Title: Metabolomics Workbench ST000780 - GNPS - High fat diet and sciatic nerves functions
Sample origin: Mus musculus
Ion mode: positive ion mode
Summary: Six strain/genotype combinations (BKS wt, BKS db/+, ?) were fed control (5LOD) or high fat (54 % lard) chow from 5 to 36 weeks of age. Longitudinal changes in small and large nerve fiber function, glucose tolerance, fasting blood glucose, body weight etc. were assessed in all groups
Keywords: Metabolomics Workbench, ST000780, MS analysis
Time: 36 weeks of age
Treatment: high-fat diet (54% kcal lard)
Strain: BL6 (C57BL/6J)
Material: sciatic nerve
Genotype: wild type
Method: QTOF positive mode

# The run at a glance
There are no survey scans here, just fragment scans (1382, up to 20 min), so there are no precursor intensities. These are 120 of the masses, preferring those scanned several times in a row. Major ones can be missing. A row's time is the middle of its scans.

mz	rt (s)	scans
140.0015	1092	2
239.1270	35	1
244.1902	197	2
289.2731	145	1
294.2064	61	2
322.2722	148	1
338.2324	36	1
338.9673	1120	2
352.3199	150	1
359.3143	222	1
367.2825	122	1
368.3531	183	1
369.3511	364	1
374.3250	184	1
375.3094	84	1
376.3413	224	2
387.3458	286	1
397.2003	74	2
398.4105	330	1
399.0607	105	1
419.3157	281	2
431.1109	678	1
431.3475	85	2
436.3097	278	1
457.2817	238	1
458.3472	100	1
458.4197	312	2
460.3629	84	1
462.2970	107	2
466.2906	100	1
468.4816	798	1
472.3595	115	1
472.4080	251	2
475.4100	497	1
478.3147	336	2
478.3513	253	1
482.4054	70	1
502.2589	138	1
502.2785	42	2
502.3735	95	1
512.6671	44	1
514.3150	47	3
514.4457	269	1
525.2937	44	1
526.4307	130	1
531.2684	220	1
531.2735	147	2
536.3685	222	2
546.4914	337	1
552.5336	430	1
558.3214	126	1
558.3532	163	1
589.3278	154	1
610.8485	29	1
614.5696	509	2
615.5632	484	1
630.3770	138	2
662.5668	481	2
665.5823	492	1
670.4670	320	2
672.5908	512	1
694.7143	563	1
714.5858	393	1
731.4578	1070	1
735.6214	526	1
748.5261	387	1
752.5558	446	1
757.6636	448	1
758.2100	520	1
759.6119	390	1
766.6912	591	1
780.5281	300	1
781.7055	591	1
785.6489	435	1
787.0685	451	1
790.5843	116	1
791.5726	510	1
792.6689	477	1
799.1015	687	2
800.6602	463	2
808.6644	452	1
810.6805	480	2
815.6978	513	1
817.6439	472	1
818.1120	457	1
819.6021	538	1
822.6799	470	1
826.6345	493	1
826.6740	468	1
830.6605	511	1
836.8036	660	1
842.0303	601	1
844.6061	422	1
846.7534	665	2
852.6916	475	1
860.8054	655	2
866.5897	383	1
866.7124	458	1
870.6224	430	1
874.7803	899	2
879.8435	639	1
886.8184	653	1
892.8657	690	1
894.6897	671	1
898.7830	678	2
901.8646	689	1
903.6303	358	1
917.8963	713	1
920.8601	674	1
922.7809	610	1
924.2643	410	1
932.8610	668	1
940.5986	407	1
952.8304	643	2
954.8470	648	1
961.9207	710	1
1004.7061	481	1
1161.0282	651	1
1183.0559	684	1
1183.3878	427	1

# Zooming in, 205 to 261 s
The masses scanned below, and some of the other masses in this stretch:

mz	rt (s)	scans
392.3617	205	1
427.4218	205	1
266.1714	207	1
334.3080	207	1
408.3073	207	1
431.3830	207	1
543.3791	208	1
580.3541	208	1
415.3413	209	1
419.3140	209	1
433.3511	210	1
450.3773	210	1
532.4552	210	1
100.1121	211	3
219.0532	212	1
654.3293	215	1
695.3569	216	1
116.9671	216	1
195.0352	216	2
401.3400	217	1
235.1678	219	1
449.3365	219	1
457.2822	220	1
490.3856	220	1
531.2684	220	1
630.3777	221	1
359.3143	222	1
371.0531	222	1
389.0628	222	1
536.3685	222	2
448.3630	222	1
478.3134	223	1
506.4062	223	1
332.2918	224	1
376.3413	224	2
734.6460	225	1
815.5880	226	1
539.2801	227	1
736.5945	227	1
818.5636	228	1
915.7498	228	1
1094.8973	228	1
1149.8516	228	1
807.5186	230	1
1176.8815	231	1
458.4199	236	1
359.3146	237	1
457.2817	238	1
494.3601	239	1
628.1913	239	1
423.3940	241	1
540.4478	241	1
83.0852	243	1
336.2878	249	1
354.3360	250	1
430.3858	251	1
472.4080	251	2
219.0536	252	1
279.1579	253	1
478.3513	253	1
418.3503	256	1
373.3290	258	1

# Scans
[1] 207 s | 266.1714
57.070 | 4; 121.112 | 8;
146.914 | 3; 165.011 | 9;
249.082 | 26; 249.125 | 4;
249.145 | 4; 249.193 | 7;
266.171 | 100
Ion formula probably C13H25NNaO3+. This ion alone may not settle the call.

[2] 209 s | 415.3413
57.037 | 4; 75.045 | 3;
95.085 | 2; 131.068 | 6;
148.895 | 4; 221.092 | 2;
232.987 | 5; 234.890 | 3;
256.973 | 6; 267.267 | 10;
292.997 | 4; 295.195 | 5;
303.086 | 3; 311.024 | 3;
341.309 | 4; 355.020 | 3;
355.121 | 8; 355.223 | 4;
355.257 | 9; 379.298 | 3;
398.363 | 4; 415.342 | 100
Ion formula probably C24H47O5+. This scan alone may not settle the call.

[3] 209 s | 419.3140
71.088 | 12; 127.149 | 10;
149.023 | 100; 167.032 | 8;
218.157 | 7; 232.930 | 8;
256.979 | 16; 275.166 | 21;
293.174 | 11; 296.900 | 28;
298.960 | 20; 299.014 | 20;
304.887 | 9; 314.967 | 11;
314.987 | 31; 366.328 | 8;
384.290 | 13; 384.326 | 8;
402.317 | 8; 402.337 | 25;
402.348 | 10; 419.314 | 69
Ion formula C26H43O4+; adduct and structure open.

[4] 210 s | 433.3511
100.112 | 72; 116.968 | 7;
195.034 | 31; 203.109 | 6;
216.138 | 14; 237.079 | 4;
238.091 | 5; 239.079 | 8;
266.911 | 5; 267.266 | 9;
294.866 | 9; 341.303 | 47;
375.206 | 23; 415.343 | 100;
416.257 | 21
Ion formula C24H49O6+; adduct and structure open. This scan alone may not settle the call.

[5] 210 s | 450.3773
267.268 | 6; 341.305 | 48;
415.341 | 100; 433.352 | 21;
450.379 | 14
Tentatively 3-(2,3-Dihydroxypropoxy)-2-hydroxypropyl stearate, CCCCCCCCCCCCCCCCCC(=O)OCC(O)COCC(O)CO or a related isomer (C24H48O6, [M+NH4]+). Class: Glycerolipids.
Annotated peaks:
m/z 450.379 precursor
m/z 433.352 C24H49O6+
m/z 415.341 C24H47O5+
m/z 341.305 C21H41O3+

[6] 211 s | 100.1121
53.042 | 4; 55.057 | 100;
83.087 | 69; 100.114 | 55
Ion formula C6H14N+; adduct and structure open.

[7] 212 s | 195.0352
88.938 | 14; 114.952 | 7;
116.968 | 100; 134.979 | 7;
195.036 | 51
Likely inorganic or metal-containing ion.

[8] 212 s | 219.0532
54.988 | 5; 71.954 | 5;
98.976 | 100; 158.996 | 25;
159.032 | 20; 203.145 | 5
Likely metal adduct ion.

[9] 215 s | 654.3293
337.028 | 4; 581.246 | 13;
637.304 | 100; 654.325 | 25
[M+NH4]+ of C33H50O8P2; best candidate, uncertain: CC(C)(C)c1ccc(OP2(=O)OCC3(CO2)COP(=O)(Oc2ccc(C(C)(C)C)cc2C(C)(C)C)OC3)c(C(C)(C)C)c1.
Annotated peaks:
m/z 654.325 precursor
m/z 637.304 C33H51O8P2+
m/z 581.246 C29H43O8P2+
Candidates for C33H50O8P2 [M+NH4]+, with the chance of each:
CC(C)(C)c1ccc(OP2(=O)OCC3(CO2)COP(=O)(Oc2ccc(C(C)(C)C)cc2C(C)(C)C)OC3)c(C(C)(C)C)c1: 62%
something else: 38%

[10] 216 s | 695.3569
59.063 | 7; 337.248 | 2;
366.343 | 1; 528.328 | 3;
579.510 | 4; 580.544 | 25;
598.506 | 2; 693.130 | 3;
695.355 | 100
Ion formula probably C35H57N2O8P2+. This ion alone may not settle the call.

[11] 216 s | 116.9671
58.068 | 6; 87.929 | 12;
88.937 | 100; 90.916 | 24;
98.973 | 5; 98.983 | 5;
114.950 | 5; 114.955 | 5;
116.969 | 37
Likely inorganic or metal-containing ion.

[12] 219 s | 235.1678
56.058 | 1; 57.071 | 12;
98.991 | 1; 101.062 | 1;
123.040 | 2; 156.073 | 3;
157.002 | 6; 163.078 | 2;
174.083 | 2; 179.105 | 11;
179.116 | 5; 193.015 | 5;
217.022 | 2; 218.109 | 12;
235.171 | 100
Ion formula probably C15H23O2+. This scan alone may not settle the call.

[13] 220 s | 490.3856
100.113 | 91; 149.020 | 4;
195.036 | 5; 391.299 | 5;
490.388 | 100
Likely formula C30H51NO4 ([M+H]+, ion C30H52NO4+). Class: Steroids and steroid derivatives.
Annotated peaks:
m/z 490.388 precursor
m/z 391.299 C28H39O+
m/z 100.113 C6H14N+

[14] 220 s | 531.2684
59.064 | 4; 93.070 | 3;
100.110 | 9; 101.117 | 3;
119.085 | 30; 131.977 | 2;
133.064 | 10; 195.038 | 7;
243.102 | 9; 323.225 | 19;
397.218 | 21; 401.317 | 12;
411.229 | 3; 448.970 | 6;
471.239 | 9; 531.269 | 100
Low-mass fragments fit 119.085 C9H11+, 93.070 C7H9+.

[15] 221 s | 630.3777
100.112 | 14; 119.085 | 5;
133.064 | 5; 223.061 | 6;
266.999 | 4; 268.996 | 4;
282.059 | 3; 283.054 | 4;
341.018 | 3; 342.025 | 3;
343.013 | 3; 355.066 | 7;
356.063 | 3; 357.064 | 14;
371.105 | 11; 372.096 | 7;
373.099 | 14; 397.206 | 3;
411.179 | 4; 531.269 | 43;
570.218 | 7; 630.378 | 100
Low-mass fragments fit 119.085 C9H11+, 100.112 C6H14N+.

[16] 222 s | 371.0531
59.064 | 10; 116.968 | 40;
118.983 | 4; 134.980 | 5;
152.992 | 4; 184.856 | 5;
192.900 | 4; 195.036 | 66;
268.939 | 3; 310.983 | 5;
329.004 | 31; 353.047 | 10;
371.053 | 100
Likely metal adduct ion.

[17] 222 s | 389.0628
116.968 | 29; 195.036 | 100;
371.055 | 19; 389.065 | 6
The ion at 195.036 would be the monomer if this is a proton-bound dimer. Precursor loses H2O to 371.055.

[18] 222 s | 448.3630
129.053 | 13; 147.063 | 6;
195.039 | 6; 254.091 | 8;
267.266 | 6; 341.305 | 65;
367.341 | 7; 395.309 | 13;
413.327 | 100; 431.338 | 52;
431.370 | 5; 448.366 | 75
Formula candidates: C24H50NO6+ 0.80. The first would be C24H46O6 as [M+NH4]+. If C24H50NO6+: assigned product ions: 431.338 C24H47O6+, 413.327 C24H45O5+, 341.305 C21H41O3+. Precursor loses NH3 to 431.338, H2O + NH3 to 413.327.

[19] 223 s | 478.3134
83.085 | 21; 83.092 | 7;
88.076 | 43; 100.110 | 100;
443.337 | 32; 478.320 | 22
Low-mass fragments fit 88.076 C4H10NO+, 83.085 C6H11+.

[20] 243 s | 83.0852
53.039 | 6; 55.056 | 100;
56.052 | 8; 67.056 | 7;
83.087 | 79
Ion formula probably C6H11+. This ion alone may not settle the call.

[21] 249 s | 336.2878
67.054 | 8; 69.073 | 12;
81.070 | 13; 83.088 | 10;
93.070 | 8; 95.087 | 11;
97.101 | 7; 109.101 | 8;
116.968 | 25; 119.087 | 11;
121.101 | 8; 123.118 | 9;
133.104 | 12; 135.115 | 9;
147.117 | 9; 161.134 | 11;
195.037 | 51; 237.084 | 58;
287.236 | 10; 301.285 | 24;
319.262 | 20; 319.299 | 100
Ion formula probably C21H38NO2+. This spectrum alone may not be enough to confirm it.

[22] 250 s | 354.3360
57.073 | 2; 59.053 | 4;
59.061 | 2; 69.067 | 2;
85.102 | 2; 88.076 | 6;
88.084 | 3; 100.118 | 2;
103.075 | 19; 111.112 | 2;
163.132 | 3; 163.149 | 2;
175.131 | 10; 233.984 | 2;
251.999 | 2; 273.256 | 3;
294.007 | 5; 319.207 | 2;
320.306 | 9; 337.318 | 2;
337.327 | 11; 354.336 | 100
Ion formula probably C22H44NO2+. This spectrum alone may not be enough to confirm it.

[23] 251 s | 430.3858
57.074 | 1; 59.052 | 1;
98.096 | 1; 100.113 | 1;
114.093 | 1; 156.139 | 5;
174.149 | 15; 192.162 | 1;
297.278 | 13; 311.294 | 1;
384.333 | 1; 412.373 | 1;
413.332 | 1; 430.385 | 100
Formula candidates: C25H52NO4+ 0.71. The first would be C25H51NO4 as [M+H]+. If C25H52NO4+: assigned ions: 311.294 C20H39O2+, 297.278 C19H37O2+, 174.149 C9H20NO2+, 156.139 C9H18NO+, 100.113 C6H14N+, 98.096 C6H12N+.

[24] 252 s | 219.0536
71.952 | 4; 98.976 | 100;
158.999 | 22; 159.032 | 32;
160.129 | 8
Likely metal adduct ion.

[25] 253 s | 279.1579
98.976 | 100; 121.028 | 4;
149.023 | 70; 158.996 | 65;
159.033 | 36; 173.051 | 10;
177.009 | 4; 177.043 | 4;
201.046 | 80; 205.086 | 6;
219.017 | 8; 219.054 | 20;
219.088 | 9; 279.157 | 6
Probably not a sample metabolite as such: calcium adduct ion, CaC10H27N2O4+.

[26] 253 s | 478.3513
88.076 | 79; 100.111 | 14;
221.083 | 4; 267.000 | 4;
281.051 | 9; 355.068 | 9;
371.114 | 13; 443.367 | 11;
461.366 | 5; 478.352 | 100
Formula candidates: C28H48NO5+ 0.24. Low-mass fragments fit 100.111 C6H14N+, 88.076 C4H10NO+.

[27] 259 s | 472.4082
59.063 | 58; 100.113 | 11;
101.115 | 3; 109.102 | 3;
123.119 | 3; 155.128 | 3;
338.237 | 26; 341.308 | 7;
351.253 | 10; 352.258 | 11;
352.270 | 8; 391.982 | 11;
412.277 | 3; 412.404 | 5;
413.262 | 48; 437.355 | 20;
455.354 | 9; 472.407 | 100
Low-mass fragments fit 155.128 C7H15N4+, 100.113 C6H14N+.

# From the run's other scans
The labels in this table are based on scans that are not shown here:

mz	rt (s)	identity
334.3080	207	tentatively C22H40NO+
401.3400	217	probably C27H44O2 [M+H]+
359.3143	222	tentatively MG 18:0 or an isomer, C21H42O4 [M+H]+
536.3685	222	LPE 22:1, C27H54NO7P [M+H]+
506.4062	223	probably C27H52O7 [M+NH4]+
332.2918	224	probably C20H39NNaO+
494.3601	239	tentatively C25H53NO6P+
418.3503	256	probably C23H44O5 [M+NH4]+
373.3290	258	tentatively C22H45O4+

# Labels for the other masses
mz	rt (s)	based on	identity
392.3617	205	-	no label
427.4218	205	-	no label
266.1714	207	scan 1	tentatively C13H25NNaO3+
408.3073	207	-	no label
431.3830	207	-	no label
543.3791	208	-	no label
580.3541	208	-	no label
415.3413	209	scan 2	tentatively C24H47O5+
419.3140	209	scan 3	probably C26H43O4+
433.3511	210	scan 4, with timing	probably [M+H]+ of the molecule that gives 450.3773 (C24H48O6), usually a lab contaminant
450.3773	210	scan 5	tentatively 3-(2,3-Dihydroxypropoxy)-2-hydroxypropyl stearate or an isomer, C24H48O6 [M+NH4]+, usually a lab contaminant
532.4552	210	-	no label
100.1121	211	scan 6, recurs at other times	probably C6H14N+ (perhaps background, or a peak's tail)
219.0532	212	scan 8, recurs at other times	probably a metal adduct ion (perhaps background, or a peak's tail)
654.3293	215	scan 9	tentatively CC(C)(C)c1ccc(OP2(=O)OCC3(CO2)COP(=O)(Oc2ccc(C(C)(C)C)cc2C(C)(C)C)OC3)c(C(C)(C)C)c1, C33H50O8P2 [M+NH4]+, usually a lab contaminant
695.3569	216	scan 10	tentatively C35H57N2O8P2+
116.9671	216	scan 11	probably an inorganic or metal-containing ion
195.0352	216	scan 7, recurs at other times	probably an inorganic or metal-containing ion (perhaps background, or a peak's tail)
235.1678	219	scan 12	tentatively C15H23O2+
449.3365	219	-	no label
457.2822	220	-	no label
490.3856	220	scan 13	probably C30H51NO4 [M+H]+
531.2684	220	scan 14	no label
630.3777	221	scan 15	no label
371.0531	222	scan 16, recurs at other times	probably a metal adduct ion (perhaps background, or a peak's tail)
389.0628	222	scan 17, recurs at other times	no label (perhaps background, or a peak's tail)
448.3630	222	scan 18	no label
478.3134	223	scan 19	no label
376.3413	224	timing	probably [M+NH4]+ of the molecule that gives 359.3143 (tentatively MG 18:0 or an isomer)
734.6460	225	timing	probably [2M+NH4]+ of the molecule that gives 359.3143 (tentatively MG 18:0 or an isomer)
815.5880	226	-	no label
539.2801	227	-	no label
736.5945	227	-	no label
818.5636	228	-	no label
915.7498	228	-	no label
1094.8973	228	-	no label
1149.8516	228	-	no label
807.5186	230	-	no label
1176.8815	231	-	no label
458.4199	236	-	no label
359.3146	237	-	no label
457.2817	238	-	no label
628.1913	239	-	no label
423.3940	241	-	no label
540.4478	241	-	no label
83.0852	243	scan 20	tentatively C6H11+
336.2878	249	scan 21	tentatively C21H38NO2+
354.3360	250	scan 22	tentatively C22H44NO2+
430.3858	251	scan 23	no label
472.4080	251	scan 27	no label
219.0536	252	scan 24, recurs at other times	probably a metal adduct ion (perhaps background, or a peak's tail)
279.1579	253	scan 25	probably a calcium adduct ion
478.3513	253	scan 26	no label

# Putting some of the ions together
- At 210 s, 2 masses probably come from one molecule, tentatively 3-(2,3-Dihydroxypropoxy)-2-hydroxypropyl stearate or an isomer (C24H48O6), usually a lab contaminant: 450.3773 [M+NH4]+ and 433.3511 [M+H]+.
- At 222 s, 3 masses probably come from one molecule, tentatively MG 18:0 or an isomer (C21H42O4): 359.3143 [M+H]+, 376.3413 [M+NH4]+ and 734.6460 [2M+NH4]+.